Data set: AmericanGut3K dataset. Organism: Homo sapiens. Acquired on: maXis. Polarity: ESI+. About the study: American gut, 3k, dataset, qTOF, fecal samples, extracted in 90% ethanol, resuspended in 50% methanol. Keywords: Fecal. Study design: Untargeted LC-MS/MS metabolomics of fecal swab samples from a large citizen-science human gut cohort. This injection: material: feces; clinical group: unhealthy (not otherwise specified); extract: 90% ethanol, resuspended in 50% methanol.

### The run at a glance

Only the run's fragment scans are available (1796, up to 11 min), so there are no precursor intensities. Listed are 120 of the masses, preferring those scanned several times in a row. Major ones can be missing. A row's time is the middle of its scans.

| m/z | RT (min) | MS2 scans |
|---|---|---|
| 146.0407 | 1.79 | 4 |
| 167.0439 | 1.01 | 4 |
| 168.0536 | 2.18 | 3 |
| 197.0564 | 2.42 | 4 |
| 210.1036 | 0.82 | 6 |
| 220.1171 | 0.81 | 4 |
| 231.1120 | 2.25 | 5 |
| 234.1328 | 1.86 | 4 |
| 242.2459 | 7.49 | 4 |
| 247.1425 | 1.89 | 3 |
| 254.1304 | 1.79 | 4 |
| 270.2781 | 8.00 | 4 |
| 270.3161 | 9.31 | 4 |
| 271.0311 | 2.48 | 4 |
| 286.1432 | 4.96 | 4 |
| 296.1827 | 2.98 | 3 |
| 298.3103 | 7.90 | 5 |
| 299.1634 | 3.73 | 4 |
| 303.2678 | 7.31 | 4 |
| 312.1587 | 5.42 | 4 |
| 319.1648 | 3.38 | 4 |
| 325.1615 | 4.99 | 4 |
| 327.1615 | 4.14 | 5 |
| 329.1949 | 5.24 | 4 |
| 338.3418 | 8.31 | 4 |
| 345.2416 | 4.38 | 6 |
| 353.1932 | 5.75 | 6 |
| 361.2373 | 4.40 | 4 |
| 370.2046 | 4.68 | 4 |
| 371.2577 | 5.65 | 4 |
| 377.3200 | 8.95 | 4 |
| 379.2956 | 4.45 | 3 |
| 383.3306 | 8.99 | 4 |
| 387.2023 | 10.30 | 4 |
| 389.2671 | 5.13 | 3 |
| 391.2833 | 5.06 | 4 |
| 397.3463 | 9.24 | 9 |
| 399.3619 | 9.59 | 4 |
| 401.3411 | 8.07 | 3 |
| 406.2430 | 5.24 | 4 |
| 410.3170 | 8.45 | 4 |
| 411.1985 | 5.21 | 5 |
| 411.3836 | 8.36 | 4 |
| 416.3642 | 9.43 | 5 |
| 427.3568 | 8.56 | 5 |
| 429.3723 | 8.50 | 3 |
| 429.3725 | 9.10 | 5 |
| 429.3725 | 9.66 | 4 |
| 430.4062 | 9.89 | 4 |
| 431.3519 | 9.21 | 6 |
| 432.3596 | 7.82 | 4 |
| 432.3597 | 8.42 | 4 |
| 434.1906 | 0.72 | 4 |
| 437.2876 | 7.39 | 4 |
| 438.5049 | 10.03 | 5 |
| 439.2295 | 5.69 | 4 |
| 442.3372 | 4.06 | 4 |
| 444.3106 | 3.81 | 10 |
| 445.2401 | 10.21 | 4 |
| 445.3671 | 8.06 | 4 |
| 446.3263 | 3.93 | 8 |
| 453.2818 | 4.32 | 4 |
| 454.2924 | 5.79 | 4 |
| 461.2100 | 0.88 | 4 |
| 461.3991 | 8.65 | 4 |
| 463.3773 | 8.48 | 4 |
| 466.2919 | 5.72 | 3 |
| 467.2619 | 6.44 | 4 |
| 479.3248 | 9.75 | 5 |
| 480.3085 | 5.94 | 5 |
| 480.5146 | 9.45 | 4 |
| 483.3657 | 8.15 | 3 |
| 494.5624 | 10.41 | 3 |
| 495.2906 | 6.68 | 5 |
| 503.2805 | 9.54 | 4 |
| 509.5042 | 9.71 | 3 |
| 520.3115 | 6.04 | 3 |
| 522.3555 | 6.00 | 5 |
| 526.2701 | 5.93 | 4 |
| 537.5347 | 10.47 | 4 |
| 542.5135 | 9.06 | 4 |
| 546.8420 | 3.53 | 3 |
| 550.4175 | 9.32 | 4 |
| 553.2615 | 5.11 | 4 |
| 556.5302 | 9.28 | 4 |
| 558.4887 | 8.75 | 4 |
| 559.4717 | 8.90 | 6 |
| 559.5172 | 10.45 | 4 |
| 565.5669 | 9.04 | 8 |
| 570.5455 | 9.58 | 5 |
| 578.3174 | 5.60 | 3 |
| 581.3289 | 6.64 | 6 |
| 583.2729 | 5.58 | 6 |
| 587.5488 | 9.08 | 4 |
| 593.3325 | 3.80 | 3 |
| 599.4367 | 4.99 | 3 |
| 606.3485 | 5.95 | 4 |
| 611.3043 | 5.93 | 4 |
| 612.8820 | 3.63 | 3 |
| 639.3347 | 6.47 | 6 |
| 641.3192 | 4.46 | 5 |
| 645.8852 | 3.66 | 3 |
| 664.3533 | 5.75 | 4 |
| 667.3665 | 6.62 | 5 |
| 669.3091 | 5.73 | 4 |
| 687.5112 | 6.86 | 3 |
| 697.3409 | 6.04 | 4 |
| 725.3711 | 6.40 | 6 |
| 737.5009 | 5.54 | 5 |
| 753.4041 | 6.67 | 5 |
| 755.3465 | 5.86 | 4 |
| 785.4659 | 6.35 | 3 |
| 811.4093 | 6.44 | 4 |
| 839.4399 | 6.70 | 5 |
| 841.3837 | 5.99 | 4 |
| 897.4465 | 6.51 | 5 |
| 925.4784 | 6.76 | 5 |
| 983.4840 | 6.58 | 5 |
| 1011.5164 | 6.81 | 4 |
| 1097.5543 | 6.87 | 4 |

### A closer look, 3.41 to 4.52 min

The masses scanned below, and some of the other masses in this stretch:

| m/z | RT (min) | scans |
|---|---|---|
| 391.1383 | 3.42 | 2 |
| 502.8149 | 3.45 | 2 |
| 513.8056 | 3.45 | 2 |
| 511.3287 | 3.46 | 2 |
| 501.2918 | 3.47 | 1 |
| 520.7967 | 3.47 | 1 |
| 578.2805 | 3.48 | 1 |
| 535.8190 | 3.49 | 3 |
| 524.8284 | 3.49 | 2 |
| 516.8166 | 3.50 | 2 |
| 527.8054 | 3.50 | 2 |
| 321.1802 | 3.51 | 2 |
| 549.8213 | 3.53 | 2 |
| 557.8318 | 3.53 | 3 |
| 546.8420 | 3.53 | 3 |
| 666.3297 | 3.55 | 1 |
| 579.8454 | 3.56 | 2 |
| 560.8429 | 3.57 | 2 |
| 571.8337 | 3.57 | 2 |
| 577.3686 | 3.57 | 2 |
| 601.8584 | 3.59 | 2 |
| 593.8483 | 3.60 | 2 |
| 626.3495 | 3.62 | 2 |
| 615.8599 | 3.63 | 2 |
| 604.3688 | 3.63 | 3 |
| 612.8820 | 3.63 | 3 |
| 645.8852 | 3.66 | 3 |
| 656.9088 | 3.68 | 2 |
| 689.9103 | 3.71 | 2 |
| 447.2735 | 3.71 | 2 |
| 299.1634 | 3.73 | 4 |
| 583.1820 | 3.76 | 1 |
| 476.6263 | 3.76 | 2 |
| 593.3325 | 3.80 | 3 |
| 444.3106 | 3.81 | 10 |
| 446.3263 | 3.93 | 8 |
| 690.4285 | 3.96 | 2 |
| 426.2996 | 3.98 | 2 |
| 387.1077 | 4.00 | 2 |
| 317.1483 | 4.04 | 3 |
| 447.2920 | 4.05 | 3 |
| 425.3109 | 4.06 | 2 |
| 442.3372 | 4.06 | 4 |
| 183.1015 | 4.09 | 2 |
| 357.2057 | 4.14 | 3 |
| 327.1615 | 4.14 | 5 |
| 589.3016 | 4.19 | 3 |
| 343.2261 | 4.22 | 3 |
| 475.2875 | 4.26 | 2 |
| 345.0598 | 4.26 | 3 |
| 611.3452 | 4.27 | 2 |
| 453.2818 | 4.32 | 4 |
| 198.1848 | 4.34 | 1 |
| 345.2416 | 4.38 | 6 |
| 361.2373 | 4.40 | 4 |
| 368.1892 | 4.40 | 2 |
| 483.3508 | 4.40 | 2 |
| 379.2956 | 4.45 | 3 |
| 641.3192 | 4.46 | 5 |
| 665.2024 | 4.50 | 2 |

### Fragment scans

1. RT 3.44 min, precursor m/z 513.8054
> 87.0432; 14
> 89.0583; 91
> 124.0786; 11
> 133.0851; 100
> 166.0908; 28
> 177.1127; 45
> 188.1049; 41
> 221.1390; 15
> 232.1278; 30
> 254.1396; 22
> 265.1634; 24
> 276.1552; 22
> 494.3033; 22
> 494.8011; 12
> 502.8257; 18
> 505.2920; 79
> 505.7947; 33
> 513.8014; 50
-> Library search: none. No confident formula. Low-mass fragments fit 87.0432 C4H7O2+.

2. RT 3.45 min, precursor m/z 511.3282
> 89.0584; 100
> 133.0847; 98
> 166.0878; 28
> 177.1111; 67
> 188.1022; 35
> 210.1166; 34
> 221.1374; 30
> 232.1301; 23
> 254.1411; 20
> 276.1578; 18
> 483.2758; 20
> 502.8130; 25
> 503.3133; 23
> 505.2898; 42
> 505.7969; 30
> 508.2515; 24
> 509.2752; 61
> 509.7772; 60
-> Tentative composition C28H47O8+. This scan alone may not settle the call. Much of the strong signal is not assigned to this ion.

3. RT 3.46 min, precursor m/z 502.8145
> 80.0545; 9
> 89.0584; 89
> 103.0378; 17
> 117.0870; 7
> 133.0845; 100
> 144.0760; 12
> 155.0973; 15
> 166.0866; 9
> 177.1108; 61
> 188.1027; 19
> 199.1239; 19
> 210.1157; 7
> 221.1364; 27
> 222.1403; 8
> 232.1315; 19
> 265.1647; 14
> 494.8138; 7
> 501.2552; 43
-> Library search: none. No confident formula. Low-mass fragments fit 144.0760 C5H10N3O2+, 103.0378 C4H7O3+.

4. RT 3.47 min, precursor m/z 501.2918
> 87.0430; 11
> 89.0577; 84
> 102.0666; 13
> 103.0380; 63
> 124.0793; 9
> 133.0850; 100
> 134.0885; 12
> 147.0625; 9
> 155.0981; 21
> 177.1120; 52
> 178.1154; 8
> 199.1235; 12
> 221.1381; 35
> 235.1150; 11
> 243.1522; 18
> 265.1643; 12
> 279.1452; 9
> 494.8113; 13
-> Tentative composition C22H45O12+. This scan alone may not settle the call. (p = 0.84)

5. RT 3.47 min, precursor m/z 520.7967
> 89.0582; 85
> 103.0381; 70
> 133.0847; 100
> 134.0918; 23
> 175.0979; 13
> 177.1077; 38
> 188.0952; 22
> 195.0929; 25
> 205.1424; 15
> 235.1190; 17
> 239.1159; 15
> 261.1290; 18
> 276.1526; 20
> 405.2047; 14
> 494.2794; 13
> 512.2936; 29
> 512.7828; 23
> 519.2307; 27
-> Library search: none. No confident formula. Low-mass fragments fit 103.0381 C4H7O3+.

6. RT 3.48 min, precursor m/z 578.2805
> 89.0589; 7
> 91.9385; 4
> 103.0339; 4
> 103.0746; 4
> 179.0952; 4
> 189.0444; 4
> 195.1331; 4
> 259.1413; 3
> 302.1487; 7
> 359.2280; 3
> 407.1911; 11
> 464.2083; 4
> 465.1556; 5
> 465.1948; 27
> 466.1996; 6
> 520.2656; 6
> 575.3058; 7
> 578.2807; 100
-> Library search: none. No confident formula. Low-mass fragments fit 89.0589 C4H9O2+. Possible markers: 89.0589 (polyethylene glycol unit).

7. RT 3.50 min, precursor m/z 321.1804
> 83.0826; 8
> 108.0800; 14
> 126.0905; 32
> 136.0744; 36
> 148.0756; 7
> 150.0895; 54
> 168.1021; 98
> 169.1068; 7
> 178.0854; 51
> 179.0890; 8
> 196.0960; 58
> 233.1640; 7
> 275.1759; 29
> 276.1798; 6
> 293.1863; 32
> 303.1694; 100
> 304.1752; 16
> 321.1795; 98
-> Peaks explained: 303.1694 C17H23N2O3+, 196.0960 C10H14NO3+, 178.0854 C10H12NO2+, 168.1021 C9H14NO2+. Likely formula C17H24N2O4 ([M+H]+, ion C17H25N2O4+). (p = 0.90)

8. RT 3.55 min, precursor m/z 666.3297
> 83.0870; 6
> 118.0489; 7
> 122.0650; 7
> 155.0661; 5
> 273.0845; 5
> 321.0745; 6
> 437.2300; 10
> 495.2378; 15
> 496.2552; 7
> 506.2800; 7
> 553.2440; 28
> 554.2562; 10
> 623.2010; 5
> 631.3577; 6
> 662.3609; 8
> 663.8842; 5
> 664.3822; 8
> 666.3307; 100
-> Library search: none. No confident formula. Low-mass fragments fit 118.0489 C4H8NO3+.

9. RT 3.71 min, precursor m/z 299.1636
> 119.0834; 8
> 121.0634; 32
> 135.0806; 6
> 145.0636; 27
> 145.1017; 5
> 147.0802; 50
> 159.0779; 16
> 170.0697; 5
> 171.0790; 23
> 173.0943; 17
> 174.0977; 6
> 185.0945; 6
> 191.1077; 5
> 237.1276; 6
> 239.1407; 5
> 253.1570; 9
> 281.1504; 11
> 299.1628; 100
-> Fragment formulas: 171.0790 C12H11O+, 147.0802 C10H11O+, 145.0636 C10H9O+. Composition C19H23O3+; not identified further. (p = 1.00).
Structure candidates for C19H22O3 [M+H]+, most likely first: CC12CCC3C(C=CC4=CC(=O)C=CC43C)C1CCC(=O)O2 0.10 | other 0.90

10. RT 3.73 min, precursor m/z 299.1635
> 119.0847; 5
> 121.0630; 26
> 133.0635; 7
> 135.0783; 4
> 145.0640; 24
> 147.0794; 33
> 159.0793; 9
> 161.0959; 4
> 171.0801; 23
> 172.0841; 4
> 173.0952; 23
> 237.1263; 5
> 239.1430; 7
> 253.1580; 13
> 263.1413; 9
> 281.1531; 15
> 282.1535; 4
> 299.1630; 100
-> Peaks explained: 281.1531 C19H21O2+, 253.1580 C18H21O+, 173.0952 C12H13O+, 171.0801 C12H11O+, 147.0794 C10H11O+, 145.0640 C10H9O+. Composition C19H23O3+; not identified further. (p = 1.00).
Structure candidates for C19H22O3 [M+H]+, most likely first: CC12CCC3C(C=CC4=CC(=O)C=CC43C)C1CCC(=O)O2 0.10 | other 0.90

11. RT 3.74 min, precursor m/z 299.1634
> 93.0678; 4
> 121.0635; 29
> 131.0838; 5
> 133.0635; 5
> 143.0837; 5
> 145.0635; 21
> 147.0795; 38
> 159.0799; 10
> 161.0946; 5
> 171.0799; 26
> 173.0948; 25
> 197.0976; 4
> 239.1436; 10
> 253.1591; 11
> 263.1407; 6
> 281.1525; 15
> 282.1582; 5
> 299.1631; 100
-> Composition C19H23O3+; not identified further. (p = 1.00)

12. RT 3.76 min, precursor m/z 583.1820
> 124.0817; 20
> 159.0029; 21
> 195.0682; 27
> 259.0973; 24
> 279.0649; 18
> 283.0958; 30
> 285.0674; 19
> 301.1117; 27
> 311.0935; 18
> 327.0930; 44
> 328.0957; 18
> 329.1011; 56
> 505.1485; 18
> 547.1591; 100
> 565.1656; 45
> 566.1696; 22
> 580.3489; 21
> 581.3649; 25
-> Tentative composition C30H31O12+. (p = 0.60)

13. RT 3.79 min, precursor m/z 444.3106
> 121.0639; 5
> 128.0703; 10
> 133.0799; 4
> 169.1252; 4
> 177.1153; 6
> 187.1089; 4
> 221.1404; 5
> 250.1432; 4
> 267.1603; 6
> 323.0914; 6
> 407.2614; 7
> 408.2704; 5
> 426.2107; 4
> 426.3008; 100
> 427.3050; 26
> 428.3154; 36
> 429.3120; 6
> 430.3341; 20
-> Tentative composition C27H42NO4+. (p = 0.86)

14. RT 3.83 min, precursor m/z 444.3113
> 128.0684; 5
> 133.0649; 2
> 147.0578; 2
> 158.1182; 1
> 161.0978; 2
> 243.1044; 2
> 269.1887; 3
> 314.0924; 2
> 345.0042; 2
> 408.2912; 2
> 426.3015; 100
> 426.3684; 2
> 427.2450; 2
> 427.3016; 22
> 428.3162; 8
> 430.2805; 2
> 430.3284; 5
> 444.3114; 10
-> Likely formula C27H41NO4 ([M+H]+, ion C27H42NO4+). (p = 0.90)

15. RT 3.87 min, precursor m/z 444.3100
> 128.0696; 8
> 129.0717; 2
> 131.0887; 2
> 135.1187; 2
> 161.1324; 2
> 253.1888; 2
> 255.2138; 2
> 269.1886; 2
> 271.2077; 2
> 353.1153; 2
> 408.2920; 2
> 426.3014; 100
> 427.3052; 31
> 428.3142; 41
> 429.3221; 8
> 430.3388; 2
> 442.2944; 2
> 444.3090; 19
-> Likely formula C27H41NO4 ([M+H]+, ion C27H42NO4+). (p = 0.83)

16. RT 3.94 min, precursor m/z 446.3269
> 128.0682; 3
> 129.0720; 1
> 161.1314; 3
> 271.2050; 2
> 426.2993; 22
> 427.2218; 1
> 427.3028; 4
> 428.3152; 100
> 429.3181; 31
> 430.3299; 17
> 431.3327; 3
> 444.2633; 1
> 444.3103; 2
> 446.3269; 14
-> Composition C27H44NO4+; not identified further. (p = 1.00) Likely class: Steroids and steroid derivatives.

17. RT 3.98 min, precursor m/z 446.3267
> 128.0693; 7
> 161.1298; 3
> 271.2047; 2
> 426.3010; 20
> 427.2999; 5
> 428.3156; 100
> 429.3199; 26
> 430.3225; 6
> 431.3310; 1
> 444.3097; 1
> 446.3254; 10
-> Composition C27H44NO4+; not identified further. (p = 1.00) Likely class: Steroids and steroid derivatives.

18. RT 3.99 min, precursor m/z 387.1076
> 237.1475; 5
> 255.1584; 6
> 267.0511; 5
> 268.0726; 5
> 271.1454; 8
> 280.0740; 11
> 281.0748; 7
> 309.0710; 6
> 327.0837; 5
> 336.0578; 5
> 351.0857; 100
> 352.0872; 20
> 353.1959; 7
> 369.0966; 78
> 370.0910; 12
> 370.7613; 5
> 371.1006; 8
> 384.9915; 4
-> Likely formula C20H18O8 ([M+H]+, ion C20H19O8+). (p = 0.92).
Structure candidates for C20H18O8 [M+H]+, most likely first: CC(=O)CCCC(O)c1c(O)cc2c(c1O)C(=O)c1c(O)cc(O)cc1C2=O 0.29 | versicolorone, CC(=O)CCC(CO)c1c(O)cc2c(c1O)C(=O)c1c(O)cc(O)cc1C2=O 0.13 | other 0.58

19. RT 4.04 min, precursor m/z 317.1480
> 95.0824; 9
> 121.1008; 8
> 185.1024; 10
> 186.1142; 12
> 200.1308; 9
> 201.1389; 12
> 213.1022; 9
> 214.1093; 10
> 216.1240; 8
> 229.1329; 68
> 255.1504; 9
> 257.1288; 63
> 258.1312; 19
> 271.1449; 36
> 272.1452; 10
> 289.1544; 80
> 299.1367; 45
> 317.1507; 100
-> Likely formula C17H20N2O4 ([M+H]+, ion C17H21N2O4+). This scan alone may not settle the call. (p = 0.70)

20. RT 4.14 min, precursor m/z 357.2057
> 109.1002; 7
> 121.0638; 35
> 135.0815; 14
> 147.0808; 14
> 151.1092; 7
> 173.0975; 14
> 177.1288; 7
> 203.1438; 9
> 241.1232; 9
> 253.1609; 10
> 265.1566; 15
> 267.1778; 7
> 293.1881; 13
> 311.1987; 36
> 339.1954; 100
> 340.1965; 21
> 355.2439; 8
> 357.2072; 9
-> Peaks explained: 339.1954 C22H27O3+, 311.1987 C21H27O2+, 121.0638 C8H9O+. Likely formula C22H28O4 ([M+H]+, ion C22H29O4+). (p = 0.95). Likely class: Steroids and steroid derivatives.
Structure candidates for C22H28O4 [M+H]+, most likely first: CC(C(=O)O)C1CCC2C3CCC4=CC(=O)C=CC4(C)C3C(=O)CC12C 0.08 | CC1CC2C3CCC4=CC(=O)C=CC4(C)C3CCC2(C)C1C(=O)C(=O)O 0.05 | CC(C(=O)O)C1CCC2C3CCC4=CC(=O)C=CC4(C)C3CC(=O)C12C (in silico) 0.05 | CC1CC2C3CCC4=CC(=O)C=CC4(C)C34OC4CC2(C)C1C(=O)CO 0.04 | other 0.78

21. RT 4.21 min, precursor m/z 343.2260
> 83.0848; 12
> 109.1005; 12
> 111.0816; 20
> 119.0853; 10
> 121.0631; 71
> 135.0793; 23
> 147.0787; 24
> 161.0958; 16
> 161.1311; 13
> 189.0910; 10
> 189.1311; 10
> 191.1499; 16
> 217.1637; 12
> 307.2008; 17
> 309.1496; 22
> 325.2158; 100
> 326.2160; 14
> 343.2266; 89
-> Likely formula C22H30O3 ([M+H]+, ion C22H31O3+).

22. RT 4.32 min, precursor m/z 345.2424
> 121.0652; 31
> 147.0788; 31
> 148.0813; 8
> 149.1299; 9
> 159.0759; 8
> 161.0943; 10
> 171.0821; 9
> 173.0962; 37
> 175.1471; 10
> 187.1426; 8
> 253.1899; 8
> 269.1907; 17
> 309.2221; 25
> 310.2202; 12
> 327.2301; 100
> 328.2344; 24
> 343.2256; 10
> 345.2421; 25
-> Composition C22H33O3+; not identified further. (p = 1.00).
Structure candidates for C22H32O3 [M+H]+, most likely first: CCCC1(O)CC2C3CCc4cc(OC)ccc4C3CCC2(C)C1O 0.13 | other 0.87

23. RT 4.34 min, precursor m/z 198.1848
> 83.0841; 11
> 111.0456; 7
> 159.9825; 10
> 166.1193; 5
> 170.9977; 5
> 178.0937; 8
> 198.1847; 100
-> Tentative composition C12H24NO+.

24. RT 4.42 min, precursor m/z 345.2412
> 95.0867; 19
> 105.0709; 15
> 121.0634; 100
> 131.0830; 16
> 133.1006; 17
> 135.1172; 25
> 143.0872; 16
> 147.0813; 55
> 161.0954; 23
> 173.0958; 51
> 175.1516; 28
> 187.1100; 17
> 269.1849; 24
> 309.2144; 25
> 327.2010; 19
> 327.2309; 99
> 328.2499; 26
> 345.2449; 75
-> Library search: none. No confident formula. Neutral losses: H2O to 327.2309. Low-mass fragments fit 135.1172 C10H15+, 133.1006 C10H13+.

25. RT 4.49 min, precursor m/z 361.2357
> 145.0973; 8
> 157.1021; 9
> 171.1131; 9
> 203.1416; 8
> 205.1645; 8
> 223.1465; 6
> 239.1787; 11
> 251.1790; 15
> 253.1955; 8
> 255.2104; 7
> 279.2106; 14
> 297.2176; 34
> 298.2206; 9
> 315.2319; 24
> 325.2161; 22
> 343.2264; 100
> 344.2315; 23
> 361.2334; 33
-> Likely formula C22H32O4 ([M+H]+, ion C22H33O4+). (p = 0.92).
Structure candidates for C22H32O4 [M+H]+, most likely first: CC(C(=O)O)C1CCC2C3CCC4CC5CCC4(C)C3(O5)C(=O)CC12C 0.10 | CC(=O)C1(O)CCC2C3CC=C4CC(OC=O)CCC4(C)C3CCC21C 0.03 | CC(=O)C1(C(=O)O)CCC2C3CC=C4CC(O)CCC4(C)C3CCC21C 0.03 | other 0.84

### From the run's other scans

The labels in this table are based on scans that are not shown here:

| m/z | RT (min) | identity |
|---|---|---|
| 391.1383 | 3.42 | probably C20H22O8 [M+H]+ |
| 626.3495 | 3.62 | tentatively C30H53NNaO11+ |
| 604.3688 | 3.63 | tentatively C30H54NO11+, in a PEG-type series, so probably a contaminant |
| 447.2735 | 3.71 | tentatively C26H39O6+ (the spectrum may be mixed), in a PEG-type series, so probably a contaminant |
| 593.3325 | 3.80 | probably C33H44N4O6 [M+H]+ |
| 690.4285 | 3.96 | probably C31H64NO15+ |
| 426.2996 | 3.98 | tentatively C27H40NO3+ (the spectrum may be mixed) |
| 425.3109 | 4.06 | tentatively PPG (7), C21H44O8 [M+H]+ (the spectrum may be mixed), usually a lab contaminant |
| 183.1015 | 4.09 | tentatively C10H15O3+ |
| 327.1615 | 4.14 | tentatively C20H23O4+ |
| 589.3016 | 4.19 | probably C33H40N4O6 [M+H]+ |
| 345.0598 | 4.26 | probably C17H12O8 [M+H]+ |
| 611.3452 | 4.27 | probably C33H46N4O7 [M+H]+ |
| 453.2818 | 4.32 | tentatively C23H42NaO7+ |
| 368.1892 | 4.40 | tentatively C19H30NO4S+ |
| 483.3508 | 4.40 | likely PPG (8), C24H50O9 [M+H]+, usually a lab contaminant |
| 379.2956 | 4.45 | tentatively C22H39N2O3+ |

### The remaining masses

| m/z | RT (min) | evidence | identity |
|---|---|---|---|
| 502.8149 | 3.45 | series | probably an ethoxylated polymer, in a series 44.026 Da apart in neutral mass |
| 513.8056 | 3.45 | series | probably an ethoxylated polymer, in a series 44.026 Da apart in neutral mass |
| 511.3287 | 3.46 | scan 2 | tentatively C28H47O8+ (the spectrum may be mixed), in a PEG-type series, so probably a contaminant |
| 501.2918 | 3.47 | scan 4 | tentatively C22H45O12+, in a PEG-type series, so probably a contaminant |
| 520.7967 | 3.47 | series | probably an ethoxylated polymer, in a series 44.026 Da apart in neutral mass |
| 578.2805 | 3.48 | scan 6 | unknown |
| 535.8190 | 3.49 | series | probably an ethoxylated polymer, in a series 44.026 Da apart in neutral mass |
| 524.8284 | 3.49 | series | probably an ethoxylated polymer, in a series 44.026 Da apart in neutral mass |
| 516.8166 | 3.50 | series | probably an ethoxylated polymer, in a series 44.026 Da apart in neutral mass |
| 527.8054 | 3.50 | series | probably an ethoxylated polymer, in a series 44.026 Da apart in neutral mass |
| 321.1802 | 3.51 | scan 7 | probably C17H24N2O4 [M+H]+ |
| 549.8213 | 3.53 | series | probably an ethoxylated polymer, in a series 44.026 Da apart in neutral mass |
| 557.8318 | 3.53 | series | probably an ethoxylated polymer, in a series 44.026 Da apart in neutral mass |
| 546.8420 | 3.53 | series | probably an ethoxylated polymer, in a series 44.026 Da apart in neutral mass |
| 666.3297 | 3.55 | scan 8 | unknown |
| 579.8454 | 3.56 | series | probably an ethoxylated polymer, in a series 44.026 Da apart in neutral mass |
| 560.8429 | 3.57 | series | probably an ethoxylated polymer, in a series 44.026 Da apart in neutral mass |
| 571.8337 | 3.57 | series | probably an ethoxylated polymer, in a series 44.026 Da apart in neutral mass |
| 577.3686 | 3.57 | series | probably an ethoxylated polymer, in a series 44.026 Da apart in neutral mass |
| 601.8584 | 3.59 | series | probably an ethoxylated polymer, in a series 44.026 Da apart in neutral mass |
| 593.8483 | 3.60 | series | probably an ethoxylated polymer, in a series 44.026 Da apart in neutral mass |
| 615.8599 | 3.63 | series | probably an ethoxylated polymer, in a series 44.026 Da apart in neutral mass |
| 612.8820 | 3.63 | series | probably an ethoxylated polymer, in a series 44.026 Da apart in neutral mass |
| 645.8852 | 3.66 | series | probably an ethoxylated polymer, in a series 44.026 Da apart in neutral mass |
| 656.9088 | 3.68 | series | probably an ethoxylated polymer, in a series 44.026 Da apart in neutral mass |
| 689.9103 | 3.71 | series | probably an ethoxylated polymer, in a series 44.026 Da apart in neutral mass |
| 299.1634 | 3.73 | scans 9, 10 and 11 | C19H23O3+ |
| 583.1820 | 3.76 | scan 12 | tentatively C30H31O12+ |
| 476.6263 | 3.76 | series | probably an ethoxylated polymer, in a series 44.026 Da apart in neutral mass |
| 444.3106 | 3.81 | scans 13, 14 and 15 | probably C27H41NO4 [M+H]+ |
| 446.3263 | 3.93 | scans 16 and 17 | C27H44NO4+ |
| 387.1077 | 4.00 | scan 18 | probably C20H18O8 [M+H]+ |
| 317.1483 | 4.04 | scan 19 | probably C17H20N2O4 [M+H]+ |
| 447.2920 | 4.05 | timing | probably [M+Na]+ of the molecule that gives 425.3109 (tentatively PPG (7)), usually a lab contaminant |
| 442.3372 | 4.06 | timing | probably [M+NH4]+ of the molecule that gives 425.3109 (tentatively PPG (7)), usually a lab contaminant |
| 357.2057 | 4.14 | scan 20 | probably C22H28O4 [M+H]+ |
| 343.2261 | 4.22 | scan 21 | probably C22H30O3 [M+H]+ |
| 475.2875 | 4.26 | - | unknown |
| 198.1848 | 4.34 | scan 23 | tentatively C12H24NO+ |
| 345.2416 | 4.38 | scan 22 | C22H33O3+ |
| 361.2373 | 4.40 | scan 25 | probably C22H32O4 [M+H]+ |
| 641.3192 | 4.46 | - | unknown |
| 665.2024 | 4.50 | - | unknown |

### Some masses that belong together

- At 4.06 min, 3 masses probably come from one molecule, tentatively PPG (7) (C21H44O8), usually a lab contaminant: 425.3109 [M+H]+, 447.2920 [M+Na]+ and 442.3372 [M+NH4]+.